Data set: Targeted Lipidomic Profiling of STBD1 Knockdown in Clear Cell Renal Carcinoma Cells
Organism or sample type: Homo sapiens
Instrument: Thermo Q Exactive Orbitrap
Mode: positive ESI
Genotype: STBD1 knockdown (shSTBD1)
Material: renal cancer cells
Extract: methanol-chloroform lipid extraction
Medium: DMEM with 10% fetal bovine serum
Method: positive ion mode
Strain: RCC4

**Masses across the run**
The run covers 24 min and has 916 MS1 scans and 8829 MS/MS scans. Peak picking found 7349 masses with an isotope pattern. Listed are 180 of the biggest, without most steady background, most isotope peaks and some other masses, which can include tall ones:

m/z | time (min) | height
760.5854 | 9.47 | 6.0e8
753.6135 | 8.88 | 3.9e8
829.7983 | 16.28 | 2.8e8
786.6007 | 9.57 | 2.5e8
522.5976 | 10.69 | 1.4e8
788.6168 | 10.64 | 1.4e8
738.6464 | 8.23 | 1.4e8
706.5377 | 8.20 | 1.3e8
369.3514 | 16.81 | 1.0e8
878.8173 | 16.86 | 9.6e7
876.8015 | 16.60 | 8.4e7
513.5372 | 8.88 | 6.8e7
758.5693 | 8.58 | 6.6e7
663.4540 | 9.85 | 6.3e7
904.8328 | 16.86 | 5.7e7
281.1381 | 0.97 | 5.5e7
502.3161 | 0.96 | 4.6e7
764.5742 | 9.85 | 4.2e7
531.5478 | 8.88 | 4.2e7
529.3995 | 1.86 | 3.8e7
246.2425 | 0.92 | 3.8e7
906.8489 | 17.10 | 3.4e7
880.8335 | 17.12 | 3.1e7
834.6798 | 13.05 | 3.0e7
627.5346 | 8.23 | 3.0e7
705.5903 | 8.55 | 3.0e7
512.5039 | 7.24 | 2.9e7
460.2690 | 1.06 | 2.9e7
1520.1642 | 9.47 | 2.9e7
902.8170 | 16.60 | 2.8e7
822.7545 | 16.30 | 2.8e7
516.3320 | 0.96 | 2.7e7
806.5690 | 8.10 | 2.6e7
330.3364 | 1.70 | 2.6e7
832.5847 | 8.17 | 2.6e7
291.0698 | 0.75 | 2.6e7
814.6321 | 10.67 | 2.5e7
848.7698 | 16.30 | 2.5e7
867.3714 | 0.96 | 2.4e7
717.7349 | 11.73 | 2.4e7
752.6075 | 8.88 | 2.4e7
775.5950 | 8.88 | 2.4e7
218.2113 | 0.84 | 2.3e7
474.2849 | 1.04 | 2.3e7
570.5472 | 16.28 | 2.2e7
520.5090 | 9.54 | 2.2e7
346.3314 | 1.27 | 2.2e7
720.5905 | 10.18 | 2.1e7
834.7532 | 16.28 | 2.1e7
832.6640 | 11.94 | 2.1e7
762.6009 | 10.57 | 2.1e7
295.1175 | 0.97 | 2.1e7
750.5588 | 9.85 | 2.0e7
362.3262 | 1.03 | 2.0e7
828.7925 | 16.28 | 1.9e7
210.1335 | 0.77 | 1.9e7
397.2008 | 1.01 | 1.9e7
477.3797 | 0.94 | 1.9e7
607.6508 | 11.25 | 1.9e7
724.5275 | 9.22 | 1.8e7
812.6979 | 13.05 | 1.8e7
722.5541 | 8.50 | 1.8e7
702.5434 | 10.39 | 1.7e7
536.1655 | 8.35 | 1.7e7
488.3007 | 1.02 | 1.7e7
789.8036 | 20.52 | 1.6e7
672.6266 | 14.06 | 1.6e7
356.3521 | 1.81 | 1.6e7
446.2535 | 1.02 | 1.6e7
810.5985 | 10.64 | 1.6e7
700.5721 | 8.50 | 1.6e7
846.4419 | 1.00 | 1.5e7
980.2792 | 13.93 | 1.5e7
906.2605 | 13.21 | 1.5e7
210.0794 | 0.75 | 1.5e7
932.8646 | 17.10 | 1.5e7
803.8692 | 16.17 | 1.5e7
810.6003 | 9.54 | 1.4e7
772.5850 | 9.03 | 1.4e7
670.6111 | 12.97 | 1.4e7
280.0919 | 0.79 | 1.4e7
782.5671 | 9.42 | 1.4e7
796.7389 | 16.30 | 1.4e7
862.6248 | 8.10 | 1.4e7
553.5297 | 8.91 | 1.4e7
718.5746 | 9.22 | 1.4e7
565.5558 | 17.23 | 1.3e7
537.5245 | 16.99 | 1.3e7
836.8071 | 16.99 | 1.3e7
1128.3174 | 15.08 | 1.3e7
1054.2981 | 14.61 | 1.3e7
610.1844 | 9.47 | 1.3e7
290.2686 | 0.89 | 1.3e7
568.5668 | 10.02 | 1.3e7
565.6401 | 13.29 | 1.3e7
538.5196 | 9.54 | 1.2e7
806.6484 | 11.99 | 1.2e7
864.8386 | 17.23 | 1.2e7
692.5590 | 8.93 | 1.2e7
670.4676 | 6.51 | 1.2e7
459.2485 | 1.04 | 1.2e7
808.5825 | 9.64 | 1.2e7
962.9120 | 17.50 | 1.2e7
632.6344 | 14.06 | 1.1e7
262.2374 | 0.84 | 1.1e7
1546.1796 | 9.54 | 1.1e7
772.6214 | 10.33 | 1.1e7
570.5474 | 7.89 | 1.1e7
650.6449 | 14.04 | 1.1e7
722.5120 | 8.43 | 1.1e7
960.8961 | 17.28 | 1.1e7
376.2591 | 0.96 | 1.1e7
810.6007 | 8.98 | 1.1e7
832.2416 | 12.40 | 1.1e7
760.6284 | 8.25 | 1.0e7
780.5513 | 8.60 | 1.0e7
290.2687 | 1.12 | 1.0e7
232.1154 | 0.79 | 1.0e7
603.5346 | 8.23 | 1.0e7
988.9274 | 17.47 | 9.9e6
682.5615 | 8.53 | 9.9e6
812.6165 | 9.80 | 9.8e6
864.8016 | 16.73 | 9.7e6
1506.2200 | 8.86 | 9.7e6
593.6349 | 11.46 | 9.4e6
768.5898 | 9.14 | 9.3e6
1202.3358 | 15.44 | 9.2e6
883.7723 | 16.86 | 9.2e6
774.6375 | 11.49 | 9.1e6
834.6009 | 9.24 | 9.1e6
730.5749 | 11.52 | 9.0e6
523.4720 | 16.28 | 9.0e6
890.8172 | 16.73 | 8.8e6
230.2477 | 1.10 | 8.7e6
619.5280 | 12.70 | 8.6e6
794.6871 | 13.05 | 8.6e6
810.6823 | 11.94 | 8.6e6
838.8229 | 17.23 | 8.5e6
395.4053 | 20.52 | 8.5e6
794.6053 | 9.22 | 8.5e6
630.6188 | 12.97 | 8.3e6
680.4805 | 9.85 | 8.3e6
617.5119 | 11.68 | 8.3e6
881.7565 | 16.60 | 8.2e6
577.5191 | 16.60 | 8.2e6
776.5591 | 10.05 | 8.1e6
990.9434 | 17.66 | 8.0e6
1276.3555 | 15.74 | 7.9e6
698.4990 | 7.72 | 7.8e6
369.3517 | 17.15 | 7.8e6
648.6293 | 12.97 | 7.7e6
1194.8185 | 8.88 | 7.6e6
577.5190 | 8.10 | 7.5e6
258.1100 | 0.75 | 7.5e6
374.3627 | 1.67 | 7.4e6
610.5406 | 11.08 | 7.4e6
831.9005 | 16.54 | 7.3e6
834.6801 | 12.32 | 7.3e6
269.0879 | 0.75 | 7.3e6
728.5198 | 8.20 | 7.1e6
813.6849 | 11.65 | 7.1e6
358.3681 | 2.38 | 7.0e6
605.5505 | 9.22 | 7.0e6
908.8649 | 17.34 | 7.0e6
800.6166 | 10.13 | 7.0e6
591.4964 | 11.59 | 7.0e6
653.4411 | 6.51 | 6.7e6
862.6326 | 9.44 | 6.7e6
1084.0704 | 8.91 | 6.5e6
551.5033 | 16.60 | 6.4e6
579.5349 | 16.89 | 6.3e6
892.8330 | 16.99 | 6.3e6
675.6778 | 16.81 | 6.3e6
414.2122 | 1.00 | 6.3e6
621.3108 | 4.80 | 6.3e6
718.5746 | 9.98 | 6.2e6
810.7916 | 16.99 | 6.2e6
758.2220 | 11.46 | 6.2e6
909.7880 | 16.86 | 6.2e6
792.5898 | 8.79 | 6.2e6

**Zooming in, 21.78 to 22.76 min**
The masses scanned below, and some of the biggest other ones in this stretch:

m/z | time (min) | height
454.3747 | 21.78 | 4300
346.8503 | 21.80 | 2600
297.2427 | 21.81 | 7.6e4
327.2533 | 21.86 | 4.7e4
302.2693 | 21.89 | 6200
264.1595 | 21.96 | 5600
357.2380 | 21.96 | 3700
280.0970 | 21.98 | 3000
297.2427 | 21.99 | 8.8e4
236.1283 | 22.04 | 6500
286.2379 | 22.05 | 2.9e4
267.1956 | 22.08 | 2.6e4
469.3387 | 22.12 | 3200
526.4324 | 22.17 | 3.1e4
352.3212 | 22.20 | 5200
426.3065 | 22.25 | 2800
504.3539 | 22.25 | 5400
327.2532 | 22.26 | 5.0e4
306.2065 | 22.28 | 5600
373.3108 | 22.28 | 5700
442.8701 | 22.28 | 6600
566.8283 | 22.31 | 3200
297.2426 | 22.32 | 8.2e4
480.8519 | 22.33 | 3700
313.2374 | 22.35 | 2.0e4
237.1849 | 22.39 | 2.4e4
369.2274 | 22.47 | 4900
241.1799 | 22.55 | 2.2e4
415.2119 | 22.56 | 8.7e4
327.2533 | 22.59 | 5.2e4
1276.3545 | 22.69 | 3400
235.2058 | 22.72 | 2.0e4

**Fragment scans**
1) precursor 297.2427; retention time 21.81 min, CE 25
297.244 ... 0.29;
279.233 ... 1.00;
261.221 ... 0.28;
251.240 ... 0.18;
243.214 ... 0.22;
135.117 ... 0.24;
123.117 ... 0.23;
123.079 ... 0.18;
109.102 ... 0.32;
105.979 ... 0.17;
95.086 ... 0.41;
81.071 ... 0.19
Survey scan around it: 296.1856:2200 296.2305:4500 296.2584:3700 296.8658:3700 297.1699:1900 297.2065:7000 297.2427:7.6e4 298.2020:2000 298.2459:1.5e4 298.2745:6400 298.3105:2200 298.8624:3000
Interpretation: Composition C18H33O3+; not identified further. (p = 1.00).
Peaks: m/z 81.071 C6H9+; m/z 95.086 C7H11+; m/z 109.102 C8H13+; m/z 123.117 C9H15+; m/z 135.117 C10H15+; m/z 279.233 C18H31O2+ loss of H2O; m/z 297.244 C18H33O3+ precursor

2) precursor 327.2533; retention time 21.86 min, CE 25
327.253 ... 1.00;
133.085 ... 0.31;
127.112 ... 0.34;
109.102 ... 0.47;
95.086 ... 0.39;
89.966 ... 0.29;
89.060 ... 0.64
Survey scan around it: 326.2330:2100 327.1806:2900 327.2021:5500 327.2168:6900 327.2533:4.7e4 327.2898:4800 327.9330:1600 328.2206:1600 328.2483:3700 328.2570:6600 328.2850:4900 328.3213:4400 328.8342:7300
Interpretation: Composition C19H35O4+; not identified further. (p = 1.00).
Peaks: m/z 95.086 C7H11+; m/z 109.102 C8H13+; m/z 127.112 C8H15O+; m/z 327.253 C19H35O4+ precursor

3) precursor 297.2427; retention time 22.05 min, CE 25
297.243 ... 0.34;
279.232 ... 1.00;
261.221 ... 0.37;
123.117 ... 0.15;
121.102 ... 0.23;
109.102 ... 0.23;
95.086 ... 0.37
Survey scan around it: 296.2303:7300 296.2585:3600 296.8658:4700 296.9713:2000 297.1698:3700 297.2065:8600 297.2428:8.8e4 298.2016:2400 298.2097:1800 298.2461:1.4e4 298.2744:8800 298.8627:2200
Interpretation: Composition C18H33O3+; not identified further. (p = 1.00).
Peaks: m/z 95.086 C7H11+; m/z 109.102 C8H13+; m/z 121.102 C9H13+; m/z 123.117 C9H15+; m/z 279.232 C18H31O2+ loss of H2O; m/z 297.243 C18H33O3+ precursor

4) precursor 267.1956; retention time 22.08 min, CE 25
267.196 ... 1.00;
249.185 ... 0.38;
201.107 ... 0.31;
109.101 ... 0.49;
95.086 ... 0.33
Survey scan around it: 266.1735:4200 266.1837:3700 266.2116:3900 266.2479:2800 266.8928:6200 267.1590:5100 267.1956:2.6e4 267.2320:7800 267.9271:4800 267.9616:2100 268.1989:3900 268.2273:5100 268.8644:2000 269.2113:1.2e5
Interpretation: Composition C16H27O3+; not identified further. (p = 0.98).
Peaks: m/z 95.086 C7H11+; m/z 109.101 C8H13+; m/z 267.196 C16H27O3+ precursor
Chance of each structure for C16H26O3 [M+H]+: 0.12 CC1CCC2C(C)COC3CC4(C)CCC1C32OO4; 0.04 CC(CO)C1CCC(C)C2CCC3(C)C=CC12OO3; 0.04 CC1COC2CC(C)(O)C3CC4C(C)CCC1C24O3; 0.80 none of these

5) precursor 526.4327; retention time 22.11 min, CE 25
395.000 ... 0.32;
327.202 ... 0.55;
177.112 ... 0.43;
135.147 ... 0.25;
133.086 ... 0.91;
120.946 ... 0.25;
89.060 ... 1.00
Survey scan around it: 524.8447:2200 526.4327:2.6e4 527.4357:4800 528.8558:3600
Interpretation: Likely formula C27H56O8 ([M+NH4]+, ion C27H60NO8+). (p = 0.95). Class: Organooxygen compounds.
Chance of each structure for C27H56O8 [M+NH4]+: 0.19 CCCCCCCCCCCCCOCCOCCOCCOCCOCCOCCOCCO; 0.10 CCCCCCCCCCCC(C)OCCOCCOCCOCCOCCOCCOCCO (in silico); 0.71 none of these

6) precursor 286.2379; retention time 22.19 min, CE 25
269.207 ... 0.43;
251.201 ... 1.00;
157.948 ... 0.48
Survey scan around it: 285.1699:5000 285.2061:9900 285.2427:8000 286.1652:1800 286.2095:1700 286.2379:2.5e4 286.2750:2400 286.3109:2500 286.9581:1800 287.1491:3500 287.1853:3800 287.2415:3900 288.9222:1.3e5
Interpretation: Composition C16H32NO3+; not identified further. (p = 0.94).
Peaks: m/z 251.201 C16H27O2+ loss of H2O + NH3
Chance of each structure for C16H28O3 [M+NH4]+: 0.12 3-oxo-2-pentyl-cyclopentanehexanoic acid, CCCCCC1C(=O)CCC1CCCCCC(=O)O; 0.88 none of these

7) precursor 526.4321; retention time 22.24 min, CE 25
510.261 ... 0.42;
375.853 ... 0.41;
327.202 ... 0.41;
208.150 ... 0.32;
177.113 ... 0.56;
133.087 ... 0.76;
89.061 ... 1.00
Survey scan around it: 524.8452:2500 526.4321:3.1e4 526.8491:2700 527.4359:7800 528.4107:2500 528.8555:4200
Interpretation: Likely formula C27H56O8 ([M+NH4]+, ion C27H60NO8+). (p = 0.94). Class: Organooxygen compounds.
Peaks: m/z 327.202 C14H31O8+
Chance of each structure for C27H56O8 [M+NH4]+: 0.19 CCCCCCCCCCCCCOCCOCCOCCOCCOCCOCCOCCO; 0.10 CCCCCCCCCCCC(C)OCCOCCOCCOCCOCCOCCOCCO (in silico); 0.71 none of these

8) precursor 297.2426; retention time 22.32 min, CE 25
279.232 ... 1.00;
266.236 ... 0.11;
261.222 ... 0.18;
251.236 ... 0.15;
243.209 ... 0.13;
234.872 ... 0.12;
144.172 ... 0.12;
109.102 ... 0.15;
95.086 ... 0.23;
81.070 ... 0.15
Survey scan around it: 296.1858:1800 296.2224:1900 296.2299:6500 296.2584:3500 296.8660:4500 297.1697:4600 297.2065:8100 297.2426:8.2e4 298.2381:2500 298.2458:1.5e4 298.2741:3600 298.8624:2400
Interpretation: Composition C18H33O3+; not identified further. (p = 1.00).
Peaks: m/z 81.070 C6H9+; m/z 95.086 C7H11+; m/z 109.102 C8H13+; m/z 261.222 C18H29O+ loss of 2 H2O; m/z 279.232 C18H31O2+ loss of H2O

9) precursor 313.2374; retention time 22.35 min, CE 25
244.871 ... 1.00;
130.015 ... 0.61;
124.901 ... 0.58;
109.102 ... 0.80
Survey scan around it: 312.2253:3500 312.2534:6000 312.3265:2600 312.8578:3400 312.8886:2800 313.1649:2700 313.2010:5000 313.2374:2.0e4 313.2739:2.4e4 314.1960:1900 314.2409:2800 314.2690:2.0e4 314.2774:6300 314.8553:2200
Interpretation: Best ion formula, uncertain: C18H33O4+. Much of the strong signal is not assigned to this ion. The spectrum may be mixed.

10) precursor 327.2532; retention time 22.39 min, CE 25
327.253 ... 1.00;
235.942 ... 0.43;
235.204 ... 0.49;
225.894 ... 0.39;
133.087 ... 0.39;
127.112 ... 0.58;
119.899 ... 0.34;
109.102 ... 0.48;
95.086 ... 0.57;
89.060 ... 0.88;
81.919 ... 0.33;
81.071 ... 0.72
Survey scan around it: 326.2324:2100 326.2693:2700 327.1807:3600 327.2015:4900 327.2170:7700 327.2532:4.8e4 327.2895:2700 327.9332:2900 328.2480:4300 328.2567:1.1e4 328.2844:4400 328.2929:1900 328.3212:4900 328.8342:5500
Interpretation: Composition C19H35O4+; not identified further. (p = 1.00).
Peaks: m/z 81.071 C6H9+; m/z 95.086 C7H11+; m/z 109.102 C8H13+; m/z 127.112 C8H15O+; m/z 327.253 C19H35O4+ precursor

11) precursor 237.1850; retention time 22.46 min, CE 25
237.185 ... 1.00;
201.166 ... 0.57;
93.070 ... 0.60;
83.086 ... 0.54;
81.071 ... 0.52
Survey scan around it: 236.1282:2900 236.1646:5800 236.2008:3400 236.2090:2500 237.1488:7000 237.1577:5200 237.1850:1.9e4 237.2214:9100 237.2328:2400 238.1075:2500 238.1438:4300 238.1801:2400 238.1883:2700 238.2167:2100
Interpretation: Composition C15H25O2+; not identified further. (p = 0.99).
Peaks: m/z 81.071 C6H9+; m/z 83.086 C6H11+; m/z 93.070 C7H9+; m/z 201.166 C15H21+ loss of 2 H2O; m/z 237.185 C15H25O2+ precursor
Chance of each structure for C15H24O2 [M+H]+: 0.12 Davanone D, C=CC1(C)CCC(C(C)C(=O)CC=C(C)C)O1; 0.88 none of these

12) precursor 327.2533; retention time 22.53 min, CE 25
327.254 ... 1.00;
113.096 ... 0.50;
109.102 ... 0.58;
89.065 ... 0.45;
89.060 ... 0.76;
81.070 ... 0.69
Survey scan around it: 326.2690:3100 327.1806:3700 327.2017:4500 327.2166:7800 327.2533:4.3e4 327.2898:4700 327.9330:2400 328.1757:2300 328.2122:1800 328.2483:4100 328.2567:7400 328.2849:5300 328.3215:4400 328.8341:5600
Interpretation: Best ion formula, uncertain: C19H35O4+. (p = 0.88).
Peaks: m/z 81.070 C6H9+; m/z 109.102 C8H13+; m/z 113.096 C7H13O+; m/z 327.254 C19H35O4+ precursor
Chance of each structure for C19H34O4 [M+H]+: 0.11 Avocadyne Acetate, C#CCCCCCCCCCCCC(O)CC(O)COC(C)=O; 0.06 Avocadyne 2-acetate, C#CCCCCCCCCCCCC(O)CC(CO)OC(C)=O; 0.05 1,2-dihydroxyheptadec-16-yn-4-yl acetate, C#CCCCCCCCCCCCC(CC(O)CO)OC(C)=O; 0.78 none of these

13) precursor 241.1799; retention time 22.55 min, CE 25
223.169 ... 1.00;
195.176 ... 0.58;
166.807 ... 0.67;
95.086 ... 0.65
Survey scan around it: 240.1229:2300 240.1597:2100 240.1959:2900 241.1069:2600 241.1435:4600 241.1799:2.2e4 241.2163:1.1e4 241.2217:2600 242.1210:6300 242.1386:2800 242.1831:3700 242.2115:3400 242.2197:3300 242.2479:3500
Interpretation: Composition C14H25O3+; not identified further. (p = 0.98).
Peaks: m/z 95.086 C7H11+; m/z 195.176 C13H23O+ loss of CH2O2; m/z 223.169 C14H23O2+ loss of H2O
Chance of each structure for C14H24O3 [M+H]+: 0.35 2,2-dicyclohexyl-2-hydroxyacetic acid, O=C(O)C(O)(C1CCCCC1)C1CCCCC1; 0.65 none of these

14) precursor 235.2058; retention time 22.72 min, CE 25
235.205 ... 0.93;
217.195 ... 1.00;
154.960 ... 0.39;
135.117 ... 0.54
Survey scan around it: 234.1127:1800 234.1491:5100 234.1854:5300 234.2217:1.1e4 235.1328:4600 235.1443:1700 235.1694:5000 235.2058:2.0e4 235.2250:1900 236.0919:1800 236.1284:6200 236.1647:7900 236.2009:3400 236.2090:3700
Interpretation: Composition C16H27O+; not identified further. (p = 0.96).
Peaks: m/z 135.117 C10H15+; m/z 217.195 C16H25+ loss of H2O; m/z 235.205 C16H27O+ precursor
Chance of each structure for C16H26O [M+H]+: 0.12 CC1=CCCC(C)(C)C1C=CC(=O)CC(C)C; 0.08 1-(1-adamantyl)cyclohexan-1-ol, OC1(C23CC4CC(CC(C4)C2)C3)CCCCC1; 0.80 none of these

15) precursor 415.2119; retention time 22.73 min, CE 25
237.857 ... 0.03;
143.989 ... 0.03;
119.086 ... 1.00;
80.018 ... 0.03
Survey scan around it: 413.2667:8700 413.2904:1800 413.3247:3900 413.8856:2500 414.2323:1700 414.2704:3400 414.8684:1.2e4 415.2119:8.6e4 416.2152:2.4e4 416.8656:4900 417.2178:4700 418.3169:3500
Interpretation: Composition C24H31O6+; not identified further. (p = 0.92).
Peaks: m/z 119.086 C9H11+

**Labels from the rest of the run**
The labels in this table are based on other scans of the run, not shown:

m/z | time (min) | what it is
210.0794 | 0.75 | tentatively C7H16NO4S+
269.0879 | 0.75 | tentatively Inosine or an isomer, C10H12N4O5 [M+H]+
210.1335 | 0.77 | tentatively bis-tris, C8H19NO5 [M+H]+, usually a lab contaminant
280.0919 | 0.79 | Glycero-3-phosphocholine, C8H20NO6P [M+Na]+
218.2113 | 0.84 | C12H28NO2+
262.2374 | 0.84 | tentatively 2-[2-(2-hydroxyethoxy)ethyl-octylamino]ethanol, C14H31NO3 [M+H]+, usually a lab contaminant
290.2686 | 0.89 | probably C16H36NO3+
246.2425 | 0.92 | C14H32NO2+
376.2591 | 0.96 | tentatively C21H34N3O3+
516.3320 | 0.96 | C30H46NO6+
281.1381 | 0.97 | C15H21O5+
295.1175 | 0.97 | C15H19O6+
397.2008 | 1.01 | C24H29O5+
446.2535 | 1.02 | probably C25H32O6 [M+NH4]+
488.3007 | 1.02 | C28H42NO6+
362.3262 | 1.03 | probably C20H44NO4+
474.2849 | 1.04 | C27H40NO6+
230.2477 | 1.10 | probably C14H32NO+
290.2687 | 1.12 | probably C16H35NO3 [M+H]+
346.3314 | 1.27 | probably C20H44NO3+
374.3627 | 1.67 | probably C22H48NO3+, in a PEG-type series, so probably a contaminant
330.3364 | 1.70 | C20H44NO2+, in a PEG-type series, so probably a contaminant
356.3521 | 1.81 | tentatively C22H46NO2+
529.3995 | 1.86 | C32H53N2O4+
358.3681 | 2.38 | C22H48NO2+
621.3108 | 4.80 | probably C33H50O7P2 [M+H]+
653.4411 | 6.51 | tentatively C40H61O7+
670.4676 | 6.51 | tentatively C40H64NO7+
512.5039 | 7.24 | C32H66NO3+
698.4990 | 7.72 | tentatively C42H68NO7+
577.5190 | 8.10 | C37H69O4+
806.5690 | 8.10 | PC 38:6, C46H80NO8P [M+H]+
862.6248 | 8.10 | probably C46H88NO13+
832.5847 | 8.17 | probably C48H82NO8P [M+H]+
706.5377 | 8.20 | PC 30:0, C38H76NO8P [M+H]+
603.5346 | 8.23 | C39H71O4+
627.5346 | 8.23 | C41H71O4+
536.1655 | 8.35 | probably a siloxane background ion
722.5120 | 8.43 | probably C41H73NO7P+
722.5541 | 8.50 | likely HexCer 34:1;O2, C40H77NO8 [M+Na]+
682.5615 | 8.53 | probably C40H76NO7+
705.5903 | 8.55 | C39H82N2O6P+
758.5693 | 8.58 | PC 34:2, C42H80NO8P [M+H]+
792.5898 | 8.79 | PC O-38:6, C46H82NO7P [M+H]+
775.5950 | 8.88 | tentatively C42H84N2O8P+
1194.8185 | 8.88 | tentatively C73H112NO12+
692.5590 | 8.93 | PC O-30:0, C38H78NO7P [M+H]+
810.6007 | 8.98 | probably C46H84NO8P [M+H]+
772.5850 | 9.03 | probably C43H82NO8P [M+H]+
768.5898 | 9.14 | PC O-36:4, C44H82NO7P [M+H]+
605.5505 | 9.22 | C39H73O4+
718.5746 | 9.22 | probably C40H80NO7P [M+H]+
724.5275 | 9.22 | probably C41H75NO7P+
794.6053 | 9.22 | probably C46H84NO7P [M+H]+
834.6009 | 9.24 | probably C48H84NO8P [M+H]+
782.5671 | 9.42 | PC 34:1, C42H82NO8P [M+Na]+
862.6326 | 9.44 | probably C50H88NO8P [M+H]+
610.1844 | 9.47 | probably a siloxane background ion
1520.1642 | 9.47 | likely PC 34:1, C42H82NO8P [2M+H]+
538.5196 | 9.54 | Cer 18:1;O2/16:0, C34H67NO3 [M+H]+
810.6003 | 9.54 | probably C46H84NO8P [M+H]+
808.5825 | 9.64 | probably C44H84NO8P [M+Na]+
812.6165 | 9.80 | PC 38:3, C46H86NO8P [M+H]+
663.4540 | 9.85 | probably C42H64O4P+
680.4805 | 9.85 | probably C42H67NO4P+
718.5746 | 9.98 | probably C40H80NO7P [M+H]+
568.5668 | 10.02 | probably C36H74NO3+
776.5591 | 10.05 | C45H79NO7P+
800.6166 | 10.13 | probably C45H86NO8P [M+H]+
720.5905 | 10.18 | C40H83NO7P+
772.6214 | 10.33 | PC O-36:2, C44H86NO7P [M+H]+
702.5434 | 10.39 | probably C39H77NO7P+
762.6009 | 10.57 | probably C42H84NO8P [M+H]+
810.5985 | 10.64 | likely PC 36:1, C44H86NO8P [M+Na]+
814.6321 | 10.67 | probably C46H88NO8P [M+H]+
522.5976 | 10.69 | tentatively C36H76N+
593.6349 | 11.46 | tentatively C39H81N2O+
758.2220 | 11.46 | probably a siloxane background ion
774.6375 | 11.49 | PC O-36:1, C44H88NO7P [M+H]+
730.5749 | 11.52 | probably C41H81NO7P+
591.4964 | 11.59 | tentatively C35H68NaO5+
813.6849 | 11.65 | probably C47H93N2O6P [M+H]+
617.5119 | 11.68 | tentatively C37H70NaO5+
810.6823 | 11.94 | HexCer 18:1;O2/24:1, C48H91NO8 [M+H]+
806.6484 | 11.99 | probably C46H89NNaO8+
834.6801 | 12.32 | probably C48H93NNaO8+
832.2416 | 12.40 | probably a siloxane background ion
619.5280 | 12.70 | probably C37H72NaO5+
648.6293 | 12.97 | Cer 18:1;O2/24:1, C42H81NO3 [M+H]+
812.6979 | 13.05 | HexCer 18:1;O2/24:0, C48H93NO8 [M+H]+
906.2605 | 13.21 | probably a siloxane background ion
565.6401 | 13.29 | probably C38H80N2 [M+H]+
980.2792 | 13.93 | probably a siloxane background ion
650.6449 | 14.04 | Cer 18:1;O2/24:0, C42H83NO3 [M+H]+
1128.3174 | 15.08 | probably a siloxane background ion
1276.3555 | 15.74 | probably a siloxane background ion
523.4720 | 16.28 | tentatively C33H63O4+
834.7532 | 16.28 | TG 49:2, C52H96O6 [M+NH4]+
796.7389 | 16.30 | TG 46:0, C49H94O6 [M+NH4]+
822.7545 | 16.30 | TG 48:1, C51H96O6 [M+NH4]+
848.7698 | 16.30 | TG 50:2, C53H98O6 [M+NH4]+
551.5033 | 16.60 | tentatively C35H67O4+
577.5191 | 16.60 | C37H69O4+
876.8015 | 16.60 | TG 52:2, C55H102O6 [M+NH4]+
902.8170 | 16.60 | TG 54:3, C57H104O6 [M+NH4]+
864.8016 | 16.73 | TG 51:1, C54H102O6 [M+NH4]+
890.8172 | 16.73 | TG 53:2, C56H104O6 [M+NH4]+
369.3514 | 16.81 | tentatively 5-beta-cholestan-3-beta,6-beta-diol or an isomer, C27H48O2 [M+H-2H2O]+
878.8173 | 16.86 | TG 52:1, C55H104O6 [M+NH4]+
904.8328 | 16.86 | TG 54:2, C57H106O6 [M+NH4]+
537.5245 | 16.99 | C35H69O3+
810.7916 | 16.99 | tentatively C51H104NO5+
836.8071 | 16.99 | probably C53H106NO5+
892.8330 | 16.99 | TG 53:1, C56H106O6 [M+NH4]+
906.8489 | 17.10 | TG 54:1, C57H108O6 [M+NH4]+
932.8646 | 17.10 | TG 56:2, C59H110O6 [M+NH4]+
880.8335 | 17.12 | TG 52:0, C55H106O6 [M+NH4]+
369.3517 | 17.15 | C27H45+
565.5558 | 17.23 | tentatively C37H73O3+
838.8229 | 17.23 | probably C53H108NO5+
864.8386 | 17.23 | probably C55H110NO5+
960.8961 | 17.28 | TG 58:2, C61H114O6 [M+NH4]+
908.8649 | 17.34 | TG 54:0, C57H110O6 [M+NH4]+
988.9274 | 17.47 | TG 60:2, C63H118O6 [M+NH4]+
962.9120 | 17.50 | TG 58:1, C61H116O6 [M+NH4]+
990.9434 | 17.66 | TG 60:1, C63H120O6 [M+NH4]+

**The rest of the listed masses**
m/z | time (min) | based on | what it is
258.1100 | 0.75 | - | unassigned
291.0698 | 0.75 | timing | probably [M+Na]+ of the molecule that gives 269.0879 (tentatively Inosine or an isomer)
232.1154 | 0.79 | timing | probably [M+Na]+ of the molecule that gives 210.1335 (tentatively bis-tris), usually a lab contaminant
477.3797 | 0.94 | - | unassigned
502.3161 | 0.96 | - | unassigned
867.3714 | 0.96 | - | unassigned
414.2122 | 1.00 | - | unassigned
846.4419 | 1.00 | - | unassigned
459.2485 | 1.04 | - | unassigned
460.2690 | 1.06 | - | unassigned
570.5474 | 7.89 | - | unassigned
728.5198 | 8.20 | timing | probably [M+Na]+ of the molecule that gives 706.5377 (PC 30:0)
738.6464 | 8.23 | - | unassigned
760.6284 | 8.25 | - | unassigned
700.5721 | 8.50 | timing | probably [M+H]+ of the molecule that gives 722.5541 (likely HexCer 34:1;O2)
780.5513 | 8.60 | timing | probably [M+Na]+ of the molecule that gives 758.5693 (PC 34:2)
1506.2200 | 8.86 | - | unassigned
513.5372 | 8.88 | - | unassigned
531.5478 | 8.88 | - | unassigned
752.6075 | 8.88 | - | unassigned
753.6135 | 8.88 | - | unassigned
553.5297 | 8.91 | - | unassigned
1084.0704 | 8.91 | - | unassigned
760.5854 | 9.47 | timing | probably [M+H]+ of the molecule that gives 782.5671 (PC 34:1)
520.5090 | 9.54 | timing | probably [M+H-H2O]+ of the molecule that gives 538.5196 (Cer 18:1;O2/16:0)
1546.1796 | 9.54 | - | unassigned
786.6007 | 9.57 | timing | probably [M+H]+ of the molecule that gives 808.5825 (C44H84NO8P)
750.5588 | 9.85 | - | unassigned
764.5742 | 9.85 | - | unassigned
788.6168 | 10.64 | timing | probably [M+H]+ of the molecule that gives 810.5985 (likely PC 36:1)
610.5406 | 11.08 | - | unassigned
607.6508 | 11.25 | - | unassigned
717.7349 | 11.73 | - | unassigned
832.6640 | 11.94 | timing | probably [M+Na]+ of the molecule that gives 810.6823 (HexCer 18:1;O2/24:1)
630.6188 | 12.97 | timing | probably [M+H-H2O]+ of the molecule that gives 648.6293 (Cer 18:1;O2/24:1)
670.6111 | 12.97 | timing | probably [M+Na]+ of the molecule that gives 648.6293 (Cer 18:1;O2/24:1)
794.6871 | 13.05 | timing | probably [M+H-H2O]+ of the molecule that gives 812.6979 (HexCer 18:1;O2/24:0)
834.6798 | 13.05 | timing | probably [M+Na]+ of the molecule that gives 812.6979 (HexCer 18:1;O2/24:0)
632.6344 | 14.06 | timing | probably [M+H-H2O]+ of the molecule that gives 650.6449 (Cer 18:1;O2/24:0)
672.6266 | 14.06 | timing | probably [M+Na]+ of the molecule that gives 650.6449 (Cer 18:1;O2/24:0)
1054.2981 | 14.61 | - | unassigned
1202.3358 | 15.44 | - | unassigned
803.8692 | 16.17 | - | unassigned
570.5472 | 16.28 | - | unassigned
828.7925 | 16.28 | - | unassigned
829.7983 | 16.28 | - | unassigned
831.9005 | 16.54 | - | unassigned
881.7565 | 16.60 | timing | probably [M+Na]+ of the molecule that gives 876.8015 (TG 52:2)
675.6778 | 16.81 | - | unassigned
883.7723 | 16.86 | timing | probably [M+Na]+ of the molecule that gives 878.8173 (TG 52:1)
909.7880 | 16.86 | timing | probably [M+Na]+ of the molecule that gives 904.8328 (TG 54:2)
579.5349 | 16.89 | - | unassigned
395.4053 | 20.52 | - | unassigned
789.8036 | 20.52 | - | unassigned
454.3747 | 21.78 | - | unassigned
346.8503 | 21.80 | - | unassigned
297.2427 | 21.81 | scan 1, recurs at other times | C18H33O3+ (perhaps background, or a peak's tail)
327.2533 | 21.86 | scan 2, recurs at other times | C19H35O4+ (perhaps background, or a peak's tail)
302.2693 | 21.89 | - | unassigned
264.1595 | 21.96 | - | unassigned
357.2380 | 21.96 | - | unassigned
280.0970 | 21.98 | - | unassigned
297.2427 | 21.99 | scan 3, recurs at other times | C18H33O3+ (perhaps background, or a peak's tail)
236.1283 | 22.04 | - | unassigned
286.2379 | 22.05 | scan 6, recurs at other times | C16H32NO3+ (perhaps background, or a peak's tail)
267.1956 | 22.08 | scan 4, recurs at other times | C16H27O3+ (perhaps background, or a peak's tail)
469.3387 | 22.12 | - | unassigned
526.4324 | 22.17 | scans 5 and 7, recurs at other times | probably C27H56O8 [M+NH4]+ (perhaps background, or a peak's tail)
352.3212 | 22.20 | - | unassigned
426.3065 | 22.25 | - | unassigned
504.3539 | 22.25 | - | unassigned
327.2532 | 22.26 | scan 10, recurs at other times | C19H35O4+ (perhaps background, or a peak's tail)
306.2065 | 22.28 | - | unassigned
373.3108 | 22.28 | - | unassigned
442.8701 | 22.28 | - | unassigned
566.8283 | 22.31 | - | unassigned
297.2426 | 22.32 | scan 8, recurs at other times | C18H33O3+ (perhaps background, or a peak's tail)
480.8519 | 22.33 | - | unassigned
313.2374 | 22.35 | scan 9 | tentatively C18H33O4+ (the spectrum may be mixed)
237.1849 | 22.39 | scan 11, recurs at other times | C15H25O2+ (perhaps background, or a peak's tail)
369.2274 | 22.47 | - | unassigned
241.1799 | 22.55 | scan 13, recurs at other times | C14H25O3+ (perhaps background, or a peak's tail)
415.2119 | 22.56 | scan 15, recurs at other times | C24H31O6+ (perhaps background, or a peak's tail)
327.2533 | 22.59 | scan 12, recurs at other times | tentatively C19H35O4+ (perhaps background, or a peak's tail)
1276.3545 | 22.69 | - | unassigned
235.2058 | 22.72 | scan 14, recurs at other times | C16H27O+ (perhaps background, or a peak's tail)

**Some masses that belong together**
- At 0.75 min, 2 masses probably come from one molecule, tentatively Inosine or an isomer (C10H12N4O5): 269.0879 [M+H]+ and 291.0698 [M+Na]+.
- At 0.77 min, 2 masses probably come from one molecule, tentatively bis-tris (C8H19NO5), usually a lab contaminant: 210.1335 [M+H]+ and 232.1154 [M+Na]+.
- At 8.20 min, 2 masses probably come from one molecule, PC 30:0 (C38H76NO8P): 706.5377 [M+H]+ and 728.5198 [M+Na]+.
- At 8.50 min, 2 masses probably come from one molecule, likely HexCer 34:1;O2 (C40H77NO8): 722.5541 [M+Na]+ and 700.5721 [M+H]+.
- At 8.58 min, 2 masses probably come from one molecule, PC 34:2 (C42H80NO8P): 758.5693 [M+H]+ and 780.5513 [M+Na]+.
- At 9.42 min, 2 masses probably come from one molecule, PC 34:1 (C42H82NO8P): 782.5671 [M+Na]+ and 760.5854 [M+H]+.
- At 9.54 min, 2 masses probably come from one molecule, Cer 18:1;O2/16:0 (C34H67NO3): 538.5196 [M+H]+ and 520.5090 [M+H-H2O]+.
- At 9.64 min, 2 masses probably come from one molecule, C44H84NO8P: 808.5825 [M+Na]+ and 786.6007 [M+H]+.
- At 10.64 min, 2 masses probably come from one molecule, likely PC 36:1 (C44H86NO8P): 810.5985 [M+Na]+ and 788.6168 [M+H]+.
- At 11.94 min, 2 masses probably come from one molecule, HexCer 18:1;O2/24:1 (C48H91NO8): 810.6823 [M+H]+ and 832.6640 [M+Na]+.
- At 12.97 min, 3 masses probably come from one molecule, Cer 18:1;O2/24:1 (C42H81NO3): 648.6293 [M+H]+, 670.6111 [M+Na]+ and 630.6188 [M+H-H2O]+.
- At 13.05 min, 3 masses probably come from one molecule, HexCer 18:1;O2/24:0 (C48H93NO8): 812.6979 [M+H]+, 834.6798 [M+Na]+ and 794.6871 [M+H-H2O]+.
- At 14.04 min, 3 masses probably come from one molecule, Cer 18:1;O2/24:0 (C42H83NO3): 650.6449 [M+H]+, 672.6266 [M+Na]+ and 632.6344 [M+H-H2O]+.
- At 16.60 min, 2 masses probably come from one molecule, TG 52:2 (C55H102O6): 876.8015 [M+NH4]+ and 881.7565 [M+Na]+.
- At 16.86 min, 2 masses probably come from one molecule, TG 52:1 (C55H104O6): 878.8173 [M+NH4]+ and 883.7723 [M+Na]+.
- At 16.86 min, 2 masses probably come from one molecule, TG 54:2 (C57H106O6): 904.8328 [M+NH4]+ and 909.7880 [M+Na]+.